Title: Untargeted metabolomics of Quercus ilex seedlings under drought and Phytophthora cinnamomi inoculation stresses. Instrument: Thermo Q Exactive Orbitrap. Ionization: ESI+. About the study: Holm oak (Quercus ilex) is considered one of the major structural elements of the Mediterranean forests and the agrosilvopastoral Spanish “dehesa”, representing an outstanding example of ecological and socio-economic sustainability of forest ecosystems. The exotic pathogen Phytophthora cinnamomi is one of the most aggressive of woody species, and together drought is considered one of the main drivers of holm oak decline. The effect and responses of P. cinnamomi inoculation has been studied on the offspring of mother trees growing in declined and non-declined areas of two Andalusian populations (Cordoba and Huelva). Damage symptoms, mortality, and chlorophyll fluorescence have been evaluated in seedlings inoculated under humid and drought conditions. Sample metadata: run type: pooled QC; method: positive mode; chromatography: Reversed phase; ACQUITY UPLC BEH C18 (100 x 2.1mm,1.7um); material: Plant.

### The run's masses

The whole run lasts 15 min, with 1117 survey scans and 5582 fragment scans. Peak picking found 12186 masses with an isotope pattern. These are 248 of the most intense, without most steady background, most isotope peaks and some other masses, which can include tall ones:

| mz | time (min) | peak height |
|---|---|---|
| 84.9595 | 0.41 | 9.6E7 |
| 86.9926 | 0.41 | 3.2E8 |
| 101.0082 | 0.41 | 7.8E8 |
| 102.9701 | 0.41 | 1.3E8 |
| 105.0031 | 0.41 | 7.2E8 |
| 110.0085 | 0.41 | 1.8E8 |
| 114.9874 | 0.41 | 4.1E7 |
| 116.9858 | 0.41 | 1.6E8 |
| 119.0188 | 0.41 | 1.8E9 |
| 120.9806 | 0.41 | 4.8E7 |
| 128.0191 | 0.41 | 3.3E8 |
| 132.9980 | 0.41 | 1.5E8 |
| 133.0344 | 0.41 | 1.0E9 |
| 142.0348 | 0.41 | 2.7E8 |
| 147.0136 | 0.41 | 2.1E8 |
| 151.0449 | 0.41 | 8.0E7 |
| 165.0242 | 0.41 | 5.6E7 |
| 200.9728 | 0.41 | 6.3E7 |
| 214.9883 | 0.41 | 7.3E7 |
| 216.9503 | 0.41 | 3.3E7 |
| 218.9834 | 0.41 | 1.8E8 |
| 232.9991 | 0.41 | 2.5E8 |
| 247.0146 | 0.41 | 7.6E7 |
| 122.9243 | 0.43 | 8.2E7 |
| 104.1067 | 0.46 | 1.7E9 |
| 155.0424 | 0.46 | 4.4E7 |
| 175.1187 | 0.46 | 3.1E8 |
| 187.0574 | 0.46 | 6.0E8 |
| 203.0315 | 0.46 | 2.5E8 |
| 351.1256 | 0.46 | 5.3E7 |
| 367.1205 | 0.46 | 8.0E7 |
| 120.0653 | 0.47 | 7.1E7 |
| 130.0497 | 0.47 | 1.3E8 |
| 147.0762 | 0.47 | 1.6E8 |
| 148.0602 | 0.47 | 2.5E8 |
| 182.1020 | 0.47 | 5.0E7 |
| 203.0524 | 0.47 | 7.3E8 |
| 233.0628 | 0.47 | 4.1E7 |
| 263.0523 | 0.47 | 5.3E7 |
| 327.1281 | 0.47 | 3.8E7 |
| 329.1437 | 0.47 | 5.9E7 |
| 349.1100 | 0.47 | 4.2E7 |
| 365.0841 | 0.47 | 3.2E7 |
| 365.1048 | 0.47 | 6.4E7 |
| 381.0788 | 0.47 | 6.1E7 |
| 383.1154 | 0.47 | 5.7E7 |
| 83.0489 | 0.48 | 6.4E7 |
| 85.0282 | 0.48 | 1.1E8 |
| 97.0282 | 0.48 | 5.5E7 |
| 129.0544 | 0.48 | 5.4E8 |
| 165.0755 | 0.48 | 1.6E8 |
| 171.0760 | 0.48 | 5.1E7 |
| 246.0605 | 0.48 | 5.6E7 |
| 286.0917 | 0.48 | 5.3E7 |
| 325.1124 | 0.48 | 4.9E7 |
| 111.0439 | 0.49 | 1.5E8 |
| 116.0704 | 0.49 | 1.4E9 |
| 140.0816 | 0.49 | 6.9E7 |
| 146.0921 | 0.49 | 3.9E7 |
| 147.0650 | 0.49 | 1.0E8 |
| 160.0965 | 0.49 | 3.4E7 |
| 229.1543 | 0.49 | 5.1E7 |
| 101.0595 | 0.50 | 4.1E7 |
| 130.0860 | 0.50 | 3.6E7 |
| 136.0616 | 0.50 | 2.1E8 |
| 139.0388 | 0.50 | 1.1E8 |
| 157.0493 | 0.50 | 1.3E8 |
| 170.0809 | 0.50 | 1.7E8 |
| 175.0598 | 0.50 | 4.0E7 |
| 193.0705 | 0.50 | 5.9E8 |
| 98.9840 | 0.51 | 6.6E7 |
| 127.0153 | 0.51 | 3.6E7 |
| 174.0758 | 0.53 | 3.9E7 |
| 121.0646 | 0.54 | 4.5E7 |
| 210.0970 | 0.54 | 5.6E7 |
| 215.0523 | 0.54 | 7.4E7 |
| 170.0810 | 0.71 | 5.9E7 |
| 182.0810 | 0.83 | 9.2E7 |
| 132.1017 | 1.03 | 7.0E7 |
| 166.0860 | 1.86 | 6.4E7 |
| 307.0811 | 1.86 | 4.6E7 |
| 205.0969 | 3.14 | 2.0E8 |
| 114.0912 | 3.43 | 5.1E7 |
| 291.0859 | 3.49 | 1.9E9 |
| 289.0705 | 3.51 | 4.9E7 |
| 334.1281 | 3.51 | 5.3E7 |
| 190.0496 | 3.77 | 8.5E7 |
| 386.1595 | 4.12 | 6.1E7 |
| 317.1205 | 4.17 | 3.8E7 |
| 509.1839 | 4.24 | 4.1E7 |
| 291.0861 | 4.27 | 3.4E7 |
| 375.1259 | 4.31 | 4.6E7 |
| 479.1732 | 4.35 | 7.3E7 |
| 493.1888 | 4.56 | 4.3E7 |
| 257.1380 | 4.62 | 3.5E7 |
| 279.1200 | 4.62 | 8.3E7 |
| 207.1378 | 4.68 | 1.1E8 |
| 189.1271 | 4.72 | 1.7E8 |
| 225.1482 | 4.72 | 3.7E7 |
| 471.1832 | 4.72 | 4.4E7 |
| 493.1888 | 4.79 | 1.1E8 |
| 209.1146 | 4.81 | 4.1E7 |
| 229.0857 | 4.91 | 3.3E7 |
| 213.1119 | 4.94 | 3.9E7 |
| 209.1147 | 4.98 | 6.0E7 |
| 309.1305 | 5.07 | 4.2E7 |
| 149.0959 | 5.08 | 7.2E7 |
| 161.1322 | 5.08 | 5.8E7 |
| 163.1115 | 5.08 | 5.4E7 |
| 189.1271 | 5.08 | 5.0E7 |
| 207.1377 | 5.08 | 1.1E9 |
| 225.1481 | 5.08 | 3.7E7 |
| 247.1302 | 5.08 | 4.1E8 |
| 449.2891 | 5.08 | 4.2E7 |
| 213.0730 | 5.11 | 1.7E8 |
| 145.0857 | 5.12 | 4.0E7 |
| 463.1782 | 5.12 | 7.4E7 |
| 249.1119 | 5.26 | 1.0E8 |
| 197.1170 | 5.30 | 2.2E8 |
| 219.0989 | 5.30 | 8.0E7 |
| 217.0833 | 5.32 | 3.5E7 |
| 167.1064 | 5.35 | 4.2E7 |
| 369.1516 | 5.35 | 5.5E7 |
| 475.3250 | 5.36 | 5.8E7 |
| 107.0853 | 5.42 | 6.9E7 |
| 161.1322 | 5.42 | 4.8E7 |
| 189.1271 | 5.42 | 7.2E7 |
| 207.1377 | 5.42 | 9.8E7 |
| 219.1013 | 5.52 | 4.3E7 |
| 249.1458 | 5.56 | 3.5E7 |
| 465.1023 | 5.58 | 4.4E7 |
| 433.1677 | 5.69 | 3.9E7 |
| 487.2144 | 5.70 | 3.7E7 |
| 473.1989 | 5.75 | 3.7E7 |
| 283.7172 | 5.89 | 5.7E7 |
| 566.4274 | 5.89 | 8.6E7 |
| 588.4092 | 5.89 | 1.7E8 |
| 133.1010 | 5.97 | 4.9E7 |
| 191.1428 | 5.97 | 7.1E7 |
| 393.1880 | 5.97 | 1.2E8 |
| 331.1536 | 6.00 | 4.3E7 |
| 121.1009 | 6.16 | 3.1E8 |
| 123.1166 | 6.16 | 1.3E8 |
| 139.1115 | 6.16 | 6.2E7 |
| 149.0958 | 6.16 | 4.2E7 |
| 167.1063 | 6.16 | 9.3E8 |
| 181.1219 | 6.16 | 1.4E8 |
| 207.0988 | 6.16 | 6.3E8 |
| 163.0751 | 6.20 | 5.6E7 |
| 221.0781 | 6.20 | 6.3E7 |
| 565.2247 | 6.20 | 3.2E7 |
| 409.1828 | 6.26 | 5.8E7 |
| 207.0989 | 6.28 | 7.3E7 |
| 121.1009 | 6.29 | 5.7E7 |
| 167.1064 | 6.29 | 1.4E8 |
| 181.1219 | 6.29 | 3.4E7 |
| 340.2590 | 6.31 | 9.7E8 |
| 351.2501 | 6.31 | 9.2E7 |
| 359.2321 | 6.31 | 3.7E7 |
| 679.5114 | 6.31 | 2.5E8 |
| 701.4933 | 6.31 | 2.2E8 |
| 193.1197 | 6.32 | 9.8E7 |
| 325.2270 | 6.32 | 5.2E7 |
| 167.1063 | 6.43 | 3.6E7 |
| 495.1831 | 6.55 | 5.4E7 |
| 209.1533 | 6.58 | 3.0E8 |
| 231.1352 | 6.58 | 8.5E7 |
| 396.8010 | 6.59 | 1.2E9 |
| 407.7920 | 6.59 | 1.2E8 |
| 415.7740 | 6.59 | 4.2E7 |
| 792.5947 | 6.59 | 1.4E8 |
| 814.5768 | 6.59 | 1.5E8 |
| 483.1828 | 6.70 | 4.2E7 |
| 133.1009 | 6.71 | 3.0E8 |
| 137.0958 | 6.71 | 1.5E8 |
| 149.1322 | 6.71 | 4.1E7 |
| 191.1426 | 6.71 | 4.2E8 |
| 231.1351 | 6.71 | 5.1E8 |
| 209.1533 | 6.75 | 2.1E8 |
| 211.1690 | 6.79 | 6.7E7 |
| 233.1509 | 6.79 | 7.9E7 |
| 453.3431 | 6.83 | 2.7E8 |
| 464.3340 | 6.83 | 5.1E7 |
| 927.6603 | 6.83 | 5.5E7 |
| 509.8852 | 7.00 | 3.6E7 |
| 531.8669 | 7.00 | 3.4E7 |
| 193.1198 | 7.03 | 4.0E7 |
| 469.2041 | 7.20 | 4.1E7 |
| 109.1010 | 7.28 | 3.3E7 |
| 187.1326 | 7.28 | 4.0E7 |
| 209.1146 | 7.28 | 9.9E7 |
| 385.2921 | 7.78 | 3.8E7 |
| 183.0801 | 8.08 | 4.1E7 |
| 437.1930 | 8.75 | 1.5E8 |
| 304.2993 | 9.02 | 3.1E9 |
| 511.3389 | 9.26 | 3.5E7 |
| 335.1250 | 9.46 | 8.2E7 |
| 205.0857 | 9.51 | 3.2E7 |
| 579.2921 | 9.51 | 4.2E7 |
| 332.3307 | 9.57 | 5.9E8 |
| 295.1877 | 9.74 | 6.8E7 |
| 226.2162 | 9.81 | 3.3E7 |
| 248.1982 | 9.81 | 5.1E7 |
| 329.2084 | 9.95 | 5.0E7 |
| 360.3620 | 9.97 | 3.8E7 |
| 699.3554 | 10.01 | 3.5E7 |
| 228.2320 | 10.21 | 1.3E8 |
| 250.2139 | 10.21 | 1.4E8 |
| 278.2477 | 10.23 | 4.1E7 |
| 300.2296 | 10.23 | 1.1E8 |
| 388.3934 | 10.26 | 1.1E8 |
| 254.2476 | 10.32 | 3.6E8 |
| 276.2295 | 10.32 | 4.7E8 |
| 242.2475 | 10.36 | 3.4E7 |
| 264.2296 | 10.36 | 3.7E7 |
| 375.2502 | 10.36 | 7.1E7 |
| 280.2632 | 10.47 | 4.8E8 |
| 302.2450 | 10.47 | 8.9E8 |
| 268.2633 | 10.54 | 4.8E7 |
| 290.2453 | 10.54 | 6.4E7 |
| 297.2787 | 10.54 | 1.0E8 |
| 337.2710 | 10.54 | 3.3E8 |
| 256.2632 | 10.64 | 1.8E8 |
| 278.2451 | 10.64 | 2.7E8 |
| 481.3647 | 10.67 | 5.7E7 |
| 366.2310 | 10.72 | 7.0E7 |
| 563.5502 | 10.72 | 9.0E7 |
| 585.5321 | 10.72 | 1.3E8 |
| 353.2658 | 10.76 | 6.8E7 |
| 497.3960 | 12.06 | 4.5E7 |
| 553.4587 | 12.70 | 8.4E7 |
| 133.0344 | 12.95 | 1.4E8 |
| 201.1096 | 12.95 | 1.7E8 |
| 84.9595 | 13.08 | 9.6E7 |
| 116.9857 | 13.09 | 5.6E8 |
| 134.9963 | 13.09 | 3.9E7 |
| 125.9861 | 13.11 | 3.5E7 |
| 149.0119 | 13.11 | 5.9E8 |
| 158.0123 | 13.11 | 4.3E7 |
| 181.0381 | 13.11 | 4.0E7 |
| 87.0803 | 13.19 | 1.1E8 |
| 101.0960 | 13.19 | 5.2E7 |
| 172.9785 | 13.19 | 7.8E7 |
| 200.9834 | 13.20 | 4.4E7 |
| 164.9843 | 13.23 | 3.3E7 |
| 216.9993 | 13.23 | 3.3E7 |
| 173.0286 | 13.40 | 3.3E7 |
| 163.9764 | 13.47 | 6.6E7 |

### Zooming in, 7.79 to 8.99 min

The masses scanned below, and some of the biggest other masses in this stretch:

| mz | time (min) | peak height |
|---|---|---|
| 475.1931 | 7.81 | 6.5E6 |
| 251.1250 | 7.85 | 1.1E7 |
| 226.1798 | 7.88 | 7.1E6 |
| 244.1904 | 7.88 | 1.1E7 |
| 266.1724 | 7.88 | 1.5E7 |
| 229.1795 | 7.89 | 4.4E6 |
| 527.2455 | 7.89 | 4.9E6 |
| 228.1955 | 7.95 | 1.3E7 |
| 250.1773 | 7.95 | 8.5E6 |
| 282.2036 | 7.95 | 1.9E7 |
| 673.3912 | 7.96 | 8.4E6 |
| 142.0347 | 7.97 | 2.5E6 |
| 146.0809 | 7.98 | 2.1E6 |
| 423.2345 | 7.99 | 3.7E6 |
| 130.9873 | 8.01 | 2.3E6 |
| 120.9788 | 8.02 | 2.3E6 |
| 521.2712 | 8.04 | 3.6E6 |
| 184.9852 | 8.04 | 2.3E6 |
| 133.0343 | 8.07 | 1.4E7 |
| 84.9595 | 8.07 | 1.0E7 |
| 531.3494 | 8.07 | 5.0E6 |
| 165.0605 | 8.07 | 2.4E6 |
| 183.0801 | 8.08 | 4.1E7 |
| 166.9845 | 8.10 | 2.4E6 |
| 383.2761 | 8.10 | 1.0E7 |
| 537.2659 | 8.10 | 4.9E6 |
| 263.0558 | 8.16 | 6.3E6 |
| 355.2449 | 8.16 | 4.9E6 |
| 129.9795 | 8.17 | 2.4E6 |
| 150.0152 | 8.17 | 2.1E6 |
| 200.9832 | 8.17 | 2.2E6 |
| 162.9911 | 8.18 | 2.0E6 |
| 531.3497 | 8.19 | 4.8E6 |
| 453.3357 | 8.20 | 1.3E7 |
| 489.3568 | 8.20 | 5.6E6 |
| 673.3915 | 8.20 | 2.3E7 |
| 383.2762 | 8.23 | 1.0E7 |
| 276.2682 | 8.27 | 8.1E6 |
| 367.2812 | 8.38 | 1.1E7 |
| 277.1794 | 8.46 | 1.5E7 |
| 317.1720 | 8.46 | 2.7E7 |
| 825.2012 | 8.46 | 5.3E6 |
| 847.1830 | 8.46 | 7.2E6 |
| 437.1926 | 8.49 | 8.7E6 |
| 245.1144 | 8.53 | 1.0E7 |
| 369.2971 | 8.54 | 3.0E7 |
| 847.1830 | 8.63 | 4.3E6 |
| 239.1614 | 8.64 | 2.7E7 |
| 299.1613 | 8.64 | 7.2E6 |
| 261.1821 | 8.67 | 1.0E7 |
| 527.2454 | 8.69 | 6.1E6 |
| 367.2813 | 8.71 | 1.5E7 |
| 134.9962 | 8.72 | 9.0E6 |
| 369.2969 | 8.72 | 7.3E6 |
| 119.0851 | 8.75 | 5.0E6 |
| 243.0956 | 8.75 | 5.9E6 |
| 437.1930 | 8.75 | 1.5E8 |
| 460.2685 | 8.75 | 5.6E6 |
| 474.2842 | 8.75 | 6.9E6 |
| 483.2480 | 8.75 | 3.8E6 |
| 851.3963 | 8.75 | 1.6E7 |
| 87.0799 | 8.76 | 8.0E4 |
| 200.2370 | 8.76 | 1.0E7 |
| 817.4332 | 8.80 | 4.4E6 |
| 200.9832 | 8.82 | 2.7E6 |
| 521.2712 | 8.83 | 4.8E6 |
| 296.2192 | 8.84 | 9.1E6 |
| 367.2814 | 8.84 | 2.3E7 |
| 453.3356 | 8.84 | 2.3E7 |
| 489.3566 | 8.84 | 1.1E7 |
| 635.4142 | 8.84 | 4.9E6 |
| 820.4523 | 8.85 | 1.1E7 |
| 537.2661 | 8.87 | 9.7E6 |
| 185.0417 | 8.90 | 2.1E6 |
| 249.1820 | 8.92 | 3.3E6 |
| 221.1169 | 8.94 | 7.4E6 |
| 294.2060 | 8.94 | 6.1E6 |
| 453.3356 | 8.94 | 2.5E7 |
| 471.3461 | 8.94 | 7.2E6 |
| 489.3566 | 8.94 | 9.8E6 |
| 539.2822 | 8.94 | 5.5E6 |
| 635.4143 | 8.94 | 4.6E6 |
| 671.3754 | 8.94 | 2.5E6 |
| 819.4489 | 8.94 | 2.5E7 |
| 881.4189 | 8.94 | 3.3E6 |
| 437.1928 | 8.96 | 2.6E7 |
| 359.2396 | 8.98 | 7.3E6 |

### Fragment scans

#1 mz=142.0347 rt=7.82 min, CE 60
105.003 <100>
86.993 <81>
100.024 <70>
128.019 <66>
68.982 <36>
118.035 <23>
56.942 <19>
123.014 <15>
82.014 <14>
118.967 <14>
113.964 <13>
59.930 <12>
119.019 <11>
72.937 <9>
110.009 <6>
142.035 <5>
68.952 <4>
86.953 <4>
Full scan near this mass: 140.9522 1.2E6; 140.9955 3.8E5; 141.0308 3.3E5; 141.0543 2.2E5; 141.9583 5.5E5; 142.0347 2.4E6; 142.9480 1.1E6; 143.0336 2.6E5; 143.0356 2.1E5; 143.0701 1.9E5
Losses from the precursor: C2H2O to 100.024, C2H4O2 to 82.014.

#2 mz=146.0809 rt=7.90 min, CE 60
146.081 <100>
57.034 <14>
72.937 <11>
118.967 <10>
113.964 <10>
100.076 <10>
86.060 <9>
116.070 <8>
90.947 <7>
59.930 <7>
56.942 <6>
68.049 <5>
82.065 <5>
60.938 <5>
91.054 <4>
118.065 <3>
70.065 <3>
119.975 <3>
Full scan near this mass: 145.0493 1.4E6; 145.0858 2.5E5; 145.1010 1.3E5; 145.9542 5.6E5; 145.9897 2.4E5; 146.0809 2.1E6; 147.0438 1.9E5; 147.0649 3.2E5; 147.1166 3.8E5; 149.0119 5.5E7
Composition C6H12NO3+; not identified further.

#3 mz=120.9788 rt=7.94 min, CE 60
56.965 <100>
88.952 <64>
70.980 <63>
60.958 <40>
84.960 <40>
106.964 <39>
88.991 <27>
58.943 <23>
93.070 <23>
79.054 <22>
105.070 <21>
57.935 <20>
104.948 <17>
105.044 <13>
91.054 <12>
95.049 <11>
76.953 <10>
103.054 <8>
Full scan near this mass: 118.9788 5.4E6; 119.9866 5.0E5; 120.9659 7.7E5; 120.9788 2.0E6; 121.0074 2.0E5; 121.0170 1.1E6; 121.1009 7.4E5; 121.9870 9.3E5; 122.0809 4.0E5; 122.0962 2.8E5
Likely inorganic or metal-containing ion. Confidence 0.80. The spectrum may be mixed.

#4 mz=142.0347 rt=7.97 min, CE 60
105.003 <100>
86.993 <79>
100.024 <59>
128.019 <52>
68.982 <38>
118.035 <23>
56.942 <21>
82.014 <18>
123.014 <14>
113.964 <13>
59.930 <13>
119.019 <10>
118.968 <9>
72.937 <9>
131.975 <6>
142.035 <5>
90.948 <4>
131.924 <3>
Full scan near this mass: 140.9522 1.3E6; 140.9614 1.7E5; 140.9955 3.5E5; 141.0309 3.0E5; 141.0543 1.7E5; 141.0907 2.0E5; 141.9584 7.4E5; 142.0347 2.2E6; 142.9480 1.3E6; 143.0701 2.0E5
Losses from the precursor: C2H2O to 100.024, C2H4O2 to 82.014.

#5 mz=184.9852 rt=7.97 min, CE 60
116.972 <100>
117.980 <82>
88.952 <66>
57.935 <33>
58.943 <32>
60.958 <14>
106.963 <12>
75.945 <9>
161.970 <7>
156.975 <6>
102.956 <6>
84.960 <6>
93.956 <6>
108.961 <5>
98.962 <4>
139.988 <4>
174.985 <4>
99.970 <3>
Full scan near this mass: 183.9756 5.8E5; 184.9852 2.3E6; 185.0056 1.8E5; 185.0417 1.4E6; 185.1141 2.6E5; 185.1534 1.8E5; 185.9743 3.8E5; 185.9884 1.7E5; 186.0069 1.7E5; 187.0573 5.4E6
Likely inorganic or metal-containing ion. Confidence 0.65. The spectrum may be mixed.

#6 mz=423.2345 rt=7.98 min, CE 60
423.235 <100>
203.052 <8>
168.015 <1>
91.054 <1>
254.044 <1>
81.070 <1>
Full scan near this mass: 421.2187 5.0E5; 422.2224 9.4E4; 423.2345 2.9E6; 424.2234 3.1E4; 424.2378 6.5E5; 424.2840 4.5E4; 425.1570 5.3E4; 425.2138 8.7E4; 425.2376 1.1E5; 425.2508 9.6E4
Best ion formula, uncertain: C21H36NaO7+. Confidence 0.88.
Peaks: 81.070: C6H9+; 91.054: C7H7+; 203.052: C6H12NaO6+; 423.235: C21H36NaO7+ (precursor)
Ranked candidates for C21H36O7 [M+Na]+: C=C1CCC(OC2OC(CO)C(O)C(O)C2O)C2(C)CCC(C(C)(C)O)CC12 7%; Liriopeoside A, CC1=CCC(O)C2(C)CCC(C(C)C)C(OC3OC(CO)C(O)C(O)C3O)C12 5%; C=C1CCC(OC2OC(CO)C(O)C(O)C2O)C2(C)CCC(C(C)C)C(O)C12 4%; not listed 84%

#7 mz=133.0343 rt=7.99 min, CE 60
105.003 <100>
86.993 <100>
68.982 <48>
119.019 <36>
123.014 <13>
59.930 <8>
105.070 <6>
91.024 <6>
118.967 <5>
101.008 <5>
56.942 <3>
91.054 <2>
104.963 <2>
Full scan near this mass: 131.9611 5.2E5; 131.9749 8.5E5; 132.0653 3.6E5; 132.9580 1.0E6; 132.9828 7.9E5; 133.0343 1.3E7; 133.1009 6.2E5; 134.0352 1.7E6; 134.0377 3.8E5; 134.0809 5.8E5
Likely magnesium adduct ion: MgC3H9O4+. Confidence 0.97.

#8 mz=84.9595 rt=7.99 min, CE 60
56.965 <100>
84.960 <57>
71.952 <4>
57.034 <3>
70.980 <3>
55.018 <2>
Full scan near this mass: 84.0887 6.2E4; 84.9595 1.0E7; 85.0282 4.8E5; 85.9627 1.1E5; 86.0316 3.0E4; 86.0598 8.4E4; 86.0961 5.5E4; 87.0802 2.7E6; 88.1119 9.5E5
Likely inorganic or metal-containing ion. Confidence 0.80.

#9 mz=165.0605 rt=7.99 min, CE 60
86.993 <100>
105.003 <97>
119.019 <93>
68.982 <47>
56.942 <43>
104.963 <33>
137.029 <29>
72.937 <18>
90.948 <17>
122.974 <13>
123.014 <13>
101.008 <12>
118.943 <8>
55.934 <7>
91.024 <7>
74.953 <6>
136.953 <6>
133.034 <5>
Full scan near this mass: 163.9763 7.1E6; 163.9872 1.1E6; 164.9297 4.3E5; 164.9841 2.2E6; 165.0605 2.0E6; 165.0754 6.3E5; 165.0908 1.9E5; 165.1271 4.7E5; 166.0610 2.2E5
Likely magnesium adduct ion: MgC4H13O5+. Confidence 0.82. The spectrum may be mixed.

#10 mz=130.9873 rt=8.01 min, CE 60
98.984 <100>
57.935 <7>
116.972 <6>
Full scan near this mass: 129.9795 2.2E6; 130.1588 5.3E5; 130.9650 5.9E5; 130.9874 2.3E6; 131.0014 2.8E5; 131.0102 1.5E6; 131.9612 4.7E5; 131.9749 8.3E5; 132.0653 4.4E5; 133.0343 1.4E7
Likely inorganic or metal-containing ion. Confidence 0.80. The spectrum may be mixed.

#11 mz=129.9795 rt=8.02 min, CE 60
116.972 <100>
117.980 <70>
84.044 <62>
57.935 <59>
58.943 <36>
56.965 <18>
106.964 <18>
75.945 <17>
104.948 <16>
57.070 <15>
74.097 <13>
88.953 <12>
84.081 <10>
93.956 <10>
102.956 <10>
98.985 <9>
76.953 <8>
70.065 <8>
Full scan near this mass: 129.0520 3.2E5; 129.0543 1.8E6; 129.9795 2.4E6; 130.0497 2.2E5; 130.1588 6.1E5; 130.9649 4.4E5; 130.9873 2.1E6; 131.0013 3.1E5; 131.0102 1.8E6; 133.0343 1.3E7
Likely inorganic or metal-containing ion. Confidence 0.80.

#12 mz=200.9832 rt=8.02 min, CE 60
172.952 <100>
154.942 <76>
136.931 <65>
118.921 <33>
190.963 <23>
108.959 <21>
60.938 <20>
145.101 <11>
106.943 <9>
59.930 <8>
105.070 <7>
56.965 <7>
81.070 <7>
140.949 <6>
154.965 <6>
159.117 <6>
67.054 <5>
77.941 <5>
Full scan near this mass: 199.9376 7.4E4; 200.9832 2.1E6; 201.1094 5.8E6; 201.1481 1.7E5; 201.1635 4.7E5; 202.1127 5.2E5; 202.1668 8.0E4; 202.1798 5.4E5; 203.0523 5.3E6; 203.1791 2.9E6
Likely inorganic or metal-containing ion. Confidence 0.80. The spectrum may be mixed.

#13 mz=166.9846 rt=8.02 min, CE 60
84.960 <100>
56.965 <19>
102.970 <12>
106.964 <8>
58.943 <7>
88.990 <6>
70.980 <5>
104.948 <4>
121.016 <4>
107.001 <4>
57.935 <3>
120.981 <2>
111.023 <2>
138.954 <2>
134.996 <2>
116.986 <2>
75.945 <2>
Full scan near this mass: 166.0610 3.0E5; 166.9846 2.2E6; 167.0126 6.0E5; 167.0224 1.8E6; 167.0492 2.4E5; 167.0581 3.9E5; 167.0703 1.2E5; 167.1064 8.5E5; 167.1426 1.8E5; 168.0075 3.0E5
Likely inorganic or metal-containing ion. Confidence 0.80. The spectrum may be mixed.

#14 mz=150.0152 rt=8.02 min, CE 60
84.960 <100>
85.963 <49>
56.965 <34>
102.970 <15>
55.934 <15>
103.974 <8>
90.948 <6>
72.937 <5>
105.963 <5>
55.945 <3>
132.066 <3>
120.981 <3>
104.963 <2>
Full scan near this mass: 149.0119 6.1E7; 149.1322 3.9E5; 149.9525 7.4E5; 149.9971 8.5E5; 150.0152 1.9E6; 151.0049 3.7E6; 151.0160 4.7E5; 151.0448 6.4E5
Likely inorganic or metal-containing ion. Confidence 0.80. The spectrum may be mixed.

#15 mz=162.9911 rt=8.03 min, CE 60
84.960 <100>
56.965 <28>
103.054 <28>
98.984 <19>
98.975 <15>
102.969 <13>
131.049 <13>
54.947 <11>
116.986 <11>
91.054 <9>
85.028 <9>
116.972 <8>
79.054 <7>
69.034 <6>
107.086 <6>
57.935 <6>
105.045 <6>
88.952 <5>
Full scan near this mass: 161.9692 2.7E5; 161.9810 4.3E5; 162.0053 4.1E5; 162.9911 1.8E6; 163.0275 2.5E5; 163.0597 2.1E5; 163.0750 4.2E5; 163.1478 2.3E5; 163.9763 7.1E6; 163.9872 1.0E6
Likely inorganic or metal-containing ion. Confidence 0.80. The spectrum may be mixed.

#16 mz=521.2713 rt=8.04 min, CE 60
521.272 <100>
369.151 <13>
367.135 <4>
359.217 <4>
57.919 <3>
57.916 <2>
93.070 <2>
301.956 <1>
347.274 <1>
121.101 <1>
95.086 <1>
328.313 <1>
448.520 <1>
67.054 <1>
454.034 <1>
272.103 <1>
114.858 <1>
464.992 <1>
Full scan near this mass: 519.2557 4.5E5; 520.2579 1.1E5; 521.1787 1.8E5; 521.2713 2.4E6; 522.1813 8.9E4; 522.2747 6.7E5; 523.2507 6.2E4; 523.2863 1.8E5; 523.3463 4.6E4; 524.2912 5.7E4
C26H42NaO9+; most likely C26H42O9 as [M+Na]+. No structure assigned. A better scan would help confirm this. Confidence 0.91.
Peaks: 67.054: C5H7+; 93.070: C7H9+; 95.086: C7H11+; 121.101: C9H13+; 367.135: C16H24NaO8+; 369.151: C16H26NaO8+; 521.272: C26H42NaO9+ (precursor)

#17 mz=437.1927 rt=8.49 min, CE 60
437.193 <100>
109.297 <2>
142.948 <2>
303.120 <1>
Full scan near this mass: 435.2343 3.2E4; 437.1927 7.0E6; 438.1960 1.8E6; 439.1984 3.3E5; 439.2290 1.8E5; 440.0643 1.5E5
Best ion formula, uncertain: C24H30NaO6+. A better scan would help confirm this.

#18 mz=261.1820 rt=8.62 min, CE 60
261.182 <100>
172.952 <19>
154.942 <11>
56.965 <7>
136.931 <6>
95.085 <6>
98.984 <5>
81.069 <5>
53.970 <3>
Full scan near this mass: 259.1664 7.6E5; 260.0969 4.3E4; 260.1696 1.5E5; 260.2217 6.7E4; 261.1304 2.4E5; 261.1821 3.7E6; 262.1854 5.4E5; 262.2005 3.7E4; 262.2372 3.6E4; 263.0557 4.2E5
Small ions: 95.085 C7H11+, 81.069 C6H9+.

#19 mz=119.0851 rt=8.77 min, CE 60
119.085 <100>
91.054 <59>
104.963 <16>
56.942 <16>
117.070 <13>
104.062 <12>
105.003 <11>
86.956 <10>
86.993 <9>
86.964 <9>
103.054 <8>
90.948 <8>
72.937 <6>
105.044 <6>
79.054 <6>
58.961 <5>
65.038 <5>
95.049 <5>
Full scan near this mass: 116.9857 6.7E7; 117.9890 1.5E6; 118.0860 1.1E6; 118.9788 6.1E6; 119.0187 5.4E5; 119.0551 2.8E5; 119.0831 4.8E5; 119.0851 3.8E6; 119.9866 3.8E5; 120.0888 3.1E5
Best ion formula, uncertain: C9H11+. Possibly formed in the source. The spectrum may be mixed.

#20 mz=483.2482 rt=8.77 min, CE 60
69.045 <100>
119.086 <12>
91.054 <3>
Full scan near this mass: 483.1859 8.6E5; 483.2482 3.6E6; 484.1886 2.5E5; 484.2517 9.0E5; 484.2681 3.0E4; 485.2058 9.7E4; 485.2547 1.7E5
Candidate ion formulas, none certain: C27H35N2O6+, score 0.88. The first would be C27H34N2O6 as [M+H]+. Under C27H35N2O6+: peaks explained: 119.086 C9H11+, 69.045 C3H5N2+.

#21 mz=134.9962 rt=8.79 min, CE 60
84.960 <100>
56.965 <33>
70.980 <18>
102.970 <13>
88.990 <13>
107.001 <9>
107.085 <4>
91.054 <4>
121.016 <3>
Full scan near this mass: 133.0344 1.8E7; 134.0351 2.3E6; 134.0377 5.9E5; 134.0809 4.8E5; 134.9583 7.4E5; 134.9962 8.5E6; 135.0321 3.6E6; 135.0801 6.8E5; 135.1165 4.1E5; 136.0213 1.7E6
Likely calcium adduct ion: CaC2H7O4+. Confidence 0.78.

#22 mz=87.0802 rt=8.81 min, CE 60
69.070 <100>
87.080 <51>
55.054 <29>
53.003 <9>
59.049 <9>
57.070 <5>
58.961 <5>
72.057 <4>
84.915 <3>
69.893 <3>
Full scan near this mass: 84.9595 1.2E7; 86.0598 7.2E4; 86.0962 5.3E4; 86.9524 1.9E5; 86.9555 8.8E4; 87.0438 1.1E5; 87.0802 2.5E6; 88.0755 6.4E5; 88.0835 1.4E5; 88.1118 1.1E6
C5H11O+; most likely C5H10O as [M+H]+. No structure assigned. A better scan would help confirm this. Confidence 0.92.
Peaks: 55.054: C4H7+; 57.070: C4H9+; 59.049: C3H7O+; 69.070: C5H9+; 87.080: C5H11O+ (precursor)
Ranked candidates for C5H10O [M+H]+: Cyclopentanol, OC1CCCC1 23%; 2-Methyltetrahydrofuran, CC1CCCO1 5%; Isoprenol, C=C(C)CCO 4%; Tetrahydropyran, C1CCOCC1 3%; not listed 65%

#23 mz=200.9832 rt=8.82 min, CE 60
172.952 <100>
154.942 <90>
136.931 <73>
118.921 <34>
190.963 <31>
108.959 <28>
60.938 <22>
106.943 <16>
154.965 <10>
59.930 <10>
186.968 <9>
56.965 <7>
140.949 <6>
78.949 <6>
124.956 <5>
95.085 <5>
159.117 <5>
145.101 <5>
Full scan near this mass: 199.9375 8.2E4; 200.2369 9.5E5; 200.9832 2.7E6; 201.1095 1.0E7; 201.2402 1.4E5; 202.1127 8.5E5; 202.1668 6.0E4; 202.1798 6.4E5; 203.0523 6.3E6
Likely inorganic or metal-containing ion. Confidence 0.80. The spectrum may be mixed.

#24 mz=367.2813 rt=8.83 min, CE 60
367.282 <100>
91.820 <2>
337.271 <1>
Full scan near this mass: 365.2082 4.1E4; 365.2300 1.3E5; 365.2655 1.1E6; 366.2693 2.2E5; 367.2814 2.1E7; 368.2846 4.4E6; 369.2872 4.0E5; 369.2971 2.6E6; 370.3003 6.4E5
Best ion formula, uncertain: C20H40NaO4+. A better scan would help confirm this.

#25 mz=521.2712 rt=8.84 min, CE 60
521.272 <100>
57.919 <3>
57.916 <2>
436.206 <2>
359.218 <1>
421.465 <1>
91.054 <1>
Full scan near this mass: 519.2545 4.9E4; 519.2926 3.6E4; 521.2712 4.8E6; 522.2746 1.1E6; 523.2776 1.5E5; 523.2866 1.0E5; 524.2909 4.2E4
Best ion formula, uncertain: C26H42NaO9+. Another ion of the same compound would help confirm this.

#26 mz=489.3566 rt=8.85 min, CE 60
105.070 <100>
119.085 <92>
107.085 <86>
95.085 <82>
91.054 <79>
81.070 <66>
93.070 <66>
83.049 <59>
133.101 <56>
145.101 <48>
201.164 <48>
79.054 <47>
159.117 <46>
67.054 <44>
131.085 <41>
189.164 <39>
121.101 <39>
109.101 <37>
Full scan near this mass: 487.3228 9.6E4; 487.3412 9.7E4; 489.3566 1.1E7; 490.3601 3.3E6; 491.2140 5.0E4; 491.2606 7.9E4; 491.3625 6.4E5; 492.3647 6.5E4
C30H49O5+; most likely C30H48O5 as [M+H]+. No structure assigned. Confidence 0.95. Class: Prenol lipids.
Peaks: 67.054: C5H7+; 79.054: C6H7+; 81.070: C6H9+; 83.049: C5H7O+; 91.054: C7H7+; 93.070: C7H9+; 95.085: C7H11+; 105.070: C8H9+; 107.085: C8H11+; 109.101: C8H13+; 119.085: C9H11+; 121.101: C9H13+; 131.085: C10H11+; 133.101: C10H13+; 145.101: C11H13+; 159.117: C12H15+; 189.164: C14H21+; 201.164: C15H21+
Ranked candidates for C30H48O5 [M+H]+: euscaphic acid, CC1CCC2(C(=O)O)CCC3(C)C(=CCC4C5(C)CC(O)C(O)C(C)(C)C5CCC43C)C2C1(C)O 11%; Asiatic Acid, CC1CCC2(C(=O)O)CCC3(C)C(=CCC4C5(C)CC(O)C(O)C(C)(CO)C5CCC43C)C2C1C 9%; CC1CC(C(=O)O)C2CCC3(C)C(=CCC4C5(C)CC(O)C(O)C(C)(CO)C5CCC43C)C2C1C 5%; CC1CCC2(C(=O)O)CCC3(C)C(=CCC4C5(C)CCC(O)(O)C(C)(CO)C5CCC43C)C2C1C 3%; arjunic acid, CC1(C)CCC2(C(=O)O)CCC3(C)C(=CCC4C5(C)CC(O)C(O)C(C)(C)C5CCC43C)C2C1O 3%; not listed 69%

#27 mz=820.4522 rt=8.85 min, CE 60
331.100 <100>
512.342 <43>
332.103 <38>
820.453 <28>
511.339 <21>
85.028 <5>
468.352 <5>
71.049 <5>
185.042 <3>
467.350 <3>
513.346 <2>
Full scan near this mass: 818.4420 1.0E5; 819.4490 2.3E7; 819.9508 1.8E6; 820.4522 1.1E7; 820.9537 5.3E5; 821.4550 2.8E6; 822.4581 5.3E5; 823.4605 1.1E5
C42H68NaO14+; most likely C42H68O14 as [M+Na]+. No structure assigned. Confidence 0.92. Class: Prenol lipids. The selected precursor is its M+1 isotope peak.

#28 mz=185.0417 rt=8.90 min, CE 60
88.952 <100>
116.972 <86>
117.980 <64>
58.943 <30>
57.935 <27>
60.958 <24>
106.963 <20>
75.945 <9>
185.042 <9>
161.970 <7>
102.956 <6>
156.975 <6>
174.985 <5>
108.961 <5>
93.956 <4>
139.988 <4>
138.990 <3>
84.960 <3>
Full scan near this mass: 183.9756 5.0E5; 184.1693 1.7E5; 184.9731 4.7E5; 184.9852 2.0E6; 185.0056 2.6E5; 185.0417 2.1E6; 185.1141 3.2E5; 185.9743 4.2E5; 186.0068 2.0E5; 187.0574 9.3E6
Likely inorganic or metal-containing ion. Confidence 0.80. The spectrum may be mixed.

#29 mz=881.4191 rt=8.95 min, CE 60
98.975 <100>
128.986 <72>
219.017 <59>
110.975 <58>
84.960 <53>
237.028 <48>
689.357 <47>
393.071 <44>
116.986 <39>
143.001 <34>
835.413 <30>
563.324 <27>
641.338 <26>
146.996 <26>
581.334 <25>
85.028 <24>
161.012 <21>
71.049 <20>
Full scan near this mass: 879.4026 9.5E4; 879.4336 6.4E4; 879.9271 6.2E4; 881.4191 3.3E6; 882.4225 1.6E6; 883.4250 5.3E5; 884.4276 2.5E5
Losses from the precursor: CH2O2 to 835.413. Small ions: 85.028 C4H5O2+, 71.049 C4H7O+.

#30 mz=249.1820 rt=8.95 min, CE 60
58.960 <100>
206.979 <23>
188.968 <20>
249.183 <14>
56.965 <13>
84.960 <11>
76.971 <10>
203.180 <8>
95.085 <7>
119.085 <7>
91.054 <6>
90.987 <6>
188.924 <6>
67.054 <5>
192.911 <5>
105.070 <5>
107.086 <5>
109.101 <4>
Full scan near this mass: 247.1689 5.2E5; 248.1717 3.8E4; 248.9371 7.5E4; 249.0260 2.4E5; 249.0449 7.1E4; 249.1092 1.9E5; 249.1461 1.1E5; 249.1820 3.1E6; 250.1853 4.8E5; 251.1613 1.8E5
Small ions: 95.085 C7H11+, 67.054 C5H7+.

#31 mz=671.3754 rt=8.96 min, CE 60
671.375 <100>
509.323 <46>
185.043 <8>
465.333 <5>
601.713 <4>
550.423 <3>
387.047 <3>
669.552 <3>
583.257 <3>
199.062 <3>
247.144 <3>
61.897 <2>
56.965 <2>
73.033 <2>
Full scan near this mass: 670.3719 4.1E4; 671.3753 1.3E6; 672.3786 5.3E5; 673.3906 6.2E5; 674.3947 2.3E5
C36H56NaO10+; most likely C36H56O10 as [M+Na]+. No structure assigned. Confidence 0.92. Class: Prenol lipids. A better scan would help confirm this.
Peaks: 185.043: C6H10NaO5+; 465.333: C29H46NaO3+; 509.323: C30H46NaO5+; 671.375: C36H56NaO10+ (precursor)

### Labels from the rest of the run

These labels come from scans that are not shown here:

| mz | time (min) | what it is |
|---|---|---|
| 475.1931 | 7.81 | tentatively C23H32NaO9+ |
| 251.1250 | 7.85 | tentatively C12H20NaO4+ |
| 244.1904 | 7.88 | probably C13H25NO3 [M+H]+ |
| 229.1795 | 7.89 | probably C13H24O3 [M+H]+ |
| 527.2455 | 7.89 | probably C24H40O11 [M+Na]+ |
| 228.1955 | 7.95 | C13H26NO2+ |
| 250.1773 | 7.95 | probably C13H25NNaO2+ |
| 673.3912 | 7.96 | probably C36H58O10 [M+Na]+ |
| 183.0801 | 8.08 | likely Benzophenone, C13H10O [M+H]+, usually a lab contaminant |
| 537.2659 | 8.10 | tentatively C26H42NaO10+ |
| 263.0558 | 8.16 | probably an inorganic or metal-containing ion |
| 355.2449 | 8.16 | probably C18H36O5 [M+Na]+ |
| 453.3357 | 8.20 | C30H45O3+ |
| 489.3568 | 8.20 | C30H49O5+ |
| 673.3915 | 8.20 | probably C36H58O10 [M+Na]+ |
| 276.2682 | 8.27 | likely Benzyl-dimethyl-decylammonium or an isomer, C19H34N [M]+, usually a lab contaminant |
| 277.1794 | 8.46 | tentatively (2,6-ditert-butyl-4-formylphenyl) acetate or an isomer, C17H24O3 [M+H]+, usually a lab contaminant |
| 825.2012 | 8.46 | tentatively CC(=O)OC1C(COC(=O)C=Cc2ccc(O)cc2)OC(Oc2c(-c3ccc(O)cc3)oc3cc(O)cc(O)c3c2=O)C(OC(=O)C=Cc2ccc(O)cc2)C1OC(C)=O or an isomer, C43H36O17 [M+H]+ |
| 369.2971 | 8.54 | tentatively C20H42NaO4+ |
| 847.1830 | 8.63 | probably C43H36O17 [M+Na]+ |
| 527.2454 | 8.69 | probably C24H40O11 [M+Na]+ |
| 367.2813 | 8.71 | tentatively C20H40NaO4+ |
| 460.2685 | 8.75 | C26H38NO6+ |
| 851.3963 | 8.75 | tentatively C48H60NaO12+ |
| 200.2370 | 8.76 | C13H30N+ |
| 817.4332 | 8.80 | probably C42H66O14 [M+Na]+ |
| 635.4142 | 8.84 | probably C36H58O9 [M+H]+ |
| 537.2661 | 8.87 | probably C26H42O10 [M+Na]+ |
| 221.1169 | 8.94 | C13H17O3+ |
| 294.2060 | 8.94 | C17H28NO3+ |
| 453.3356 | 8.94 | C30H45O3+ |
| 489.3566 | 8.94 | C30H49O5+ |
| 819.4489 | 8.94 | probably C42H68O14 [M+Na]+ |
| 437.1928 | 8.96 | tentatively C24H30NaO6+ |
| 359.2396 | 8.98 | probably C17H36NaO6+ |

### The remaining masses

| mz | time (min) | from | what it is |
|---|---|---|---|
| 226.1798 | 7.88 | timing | probably [M+H-H2O]+ of the molecule that gives 244.1904 (C13H25NO3) |
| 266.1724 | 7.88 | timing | probably [M+Na]+ of the molecule that gives 244.1904 (C13H25NO3) |
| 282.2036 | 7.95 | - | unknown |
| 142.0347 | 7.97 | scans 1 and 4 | unknown |
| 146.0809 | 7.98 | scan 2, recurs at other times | probably C6H12NO3+ (perhaps background, or a peak's tail) |
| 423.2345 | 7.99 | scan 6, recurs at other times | tentatively C21H36NaO7+ (perhaps background, or a peak's tail) |
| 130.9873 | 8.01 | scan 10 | probably an inorganic or metal-containing ion |
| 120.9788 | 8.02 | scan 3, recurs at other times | probably an inorganic or metal-containing ion (perhaps background, or a peak's tail) |
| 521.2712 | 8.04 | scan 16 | probably C26H42O9 [M+Na]+ |
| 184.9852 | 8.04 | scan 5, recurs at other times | probably an inorganic or metal-containing ion (perhaps background, or a peak's tail) |
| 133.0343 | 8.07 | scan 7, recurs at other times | probably a magnesium adduct ion (perhaps background, or a peak's tail) |
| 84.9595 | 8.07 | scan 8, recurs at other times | probably an inorganic or metal-containing ion (perhaps background, or a peak's tail) |
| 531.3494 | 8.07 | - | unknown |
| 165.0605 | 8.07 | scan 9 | probably a magnesium adduct ion |
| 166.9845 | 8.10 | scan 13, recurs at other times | probably an inorganic or metal-containing ion (perhaps background, or a peak's tail) |
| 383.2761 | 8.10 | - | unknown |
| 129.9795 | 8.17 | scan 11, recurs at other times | probably an inorganic or metal-containing ion (perhaps background, or a peak's tail) |
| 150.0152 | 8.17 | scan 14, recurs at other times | probably an inorganic or metal-containing ion (perhaps background, or a peak's tail) |
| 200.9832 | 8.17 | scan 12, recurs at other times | probably an inorganic or metal-containing ion (perhaps background, or a peak's tail) |
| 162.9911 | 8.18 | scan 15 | probably an inorganic or metal-containing ion |
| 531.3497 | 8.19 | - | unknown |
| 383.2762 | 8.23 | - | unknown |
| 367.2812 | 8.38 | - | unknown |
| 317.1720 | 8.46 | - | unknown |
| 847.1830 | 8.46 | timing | probably [M+Na]+ of the molecule that gives 825.2012 (C43H36O17) |
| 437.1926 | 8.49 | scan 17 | tentatively C24H30NaO6+ |
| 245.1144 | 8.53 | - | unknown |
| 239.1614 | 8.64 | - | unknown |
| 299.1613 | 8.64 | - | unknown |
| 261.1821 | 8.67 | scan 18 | unknown |
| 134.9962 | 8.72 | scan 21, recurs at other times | probably a calcium adduct ion (perhaps background, or a peak's tail) |
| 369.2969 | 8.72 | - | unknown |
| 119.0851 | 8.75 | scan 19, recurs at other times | tentatively C9H11+ (the spectrum may be mixed) (perhaps background, or a peak's tail) |
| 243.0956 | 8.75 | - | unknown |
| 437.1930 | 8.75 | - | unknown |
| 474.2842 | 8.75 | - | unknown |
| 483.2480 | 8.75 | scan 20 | unknown |
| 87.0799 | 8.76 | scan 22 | probably C5H10O [M+H]+ |
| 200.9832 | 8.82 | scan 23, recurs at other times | probably an inorganic or metal-containing ion (perhaps background, or a peak's tail) |
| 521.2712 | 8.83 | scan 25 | tentatively C26H42NaO9+ |
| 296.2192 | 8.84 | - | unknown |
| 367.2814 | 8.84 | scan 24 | tentatively C20H40NaO4+ |
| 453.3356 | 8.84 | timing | probably [M+H-2H2O]+ of the molecule that gives 489.3566 (C30H48O5) |
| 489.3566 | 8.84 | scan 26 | probably C30H48O5 [M+H]+ |
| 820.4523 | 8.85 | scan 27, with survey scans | probably an isotope peak of 819.4489 |
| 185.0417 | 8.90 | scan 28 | probably an inorganic or metal-containing ion |
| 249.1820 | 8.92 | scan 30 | unknown |
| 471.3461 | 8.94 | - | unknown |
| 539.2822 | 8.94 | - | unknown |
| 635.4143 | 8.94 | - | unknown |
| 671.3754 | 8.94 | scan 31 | probably C36H56O10 [M+Na]+ |
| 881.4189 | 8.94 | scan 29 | unknown |

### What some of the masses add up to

- At 7.88 min, 3 masses probably come from one molecule, C13H25NO3: 244.1904 [M+H]+, 266.1724 [M+Na]+ and 226.1798 [M+H-H2O]+.
- At 8.46 min, 2 masses probably come from one molecule, tentatively CC(=O)OC1C(COC(=O)C=Cc2ccc(O)cc2)OC(Oc2c(-c3ccc(O)cc3)oc3cc(O)cc(O)c3c2=O)C(OC(=O)C=Cc2ccc(O)cc2)C1OC(C)=O or an isomer (C43H36O17): 825.2012 [M+H]+ and 847.1830 [M+Na]+.
- At 8.84 min, 2 masses probably come from one molecule, C30H48O5: 489.3566 [M+H]+ and 453.3356 [M+H-2H2O]+.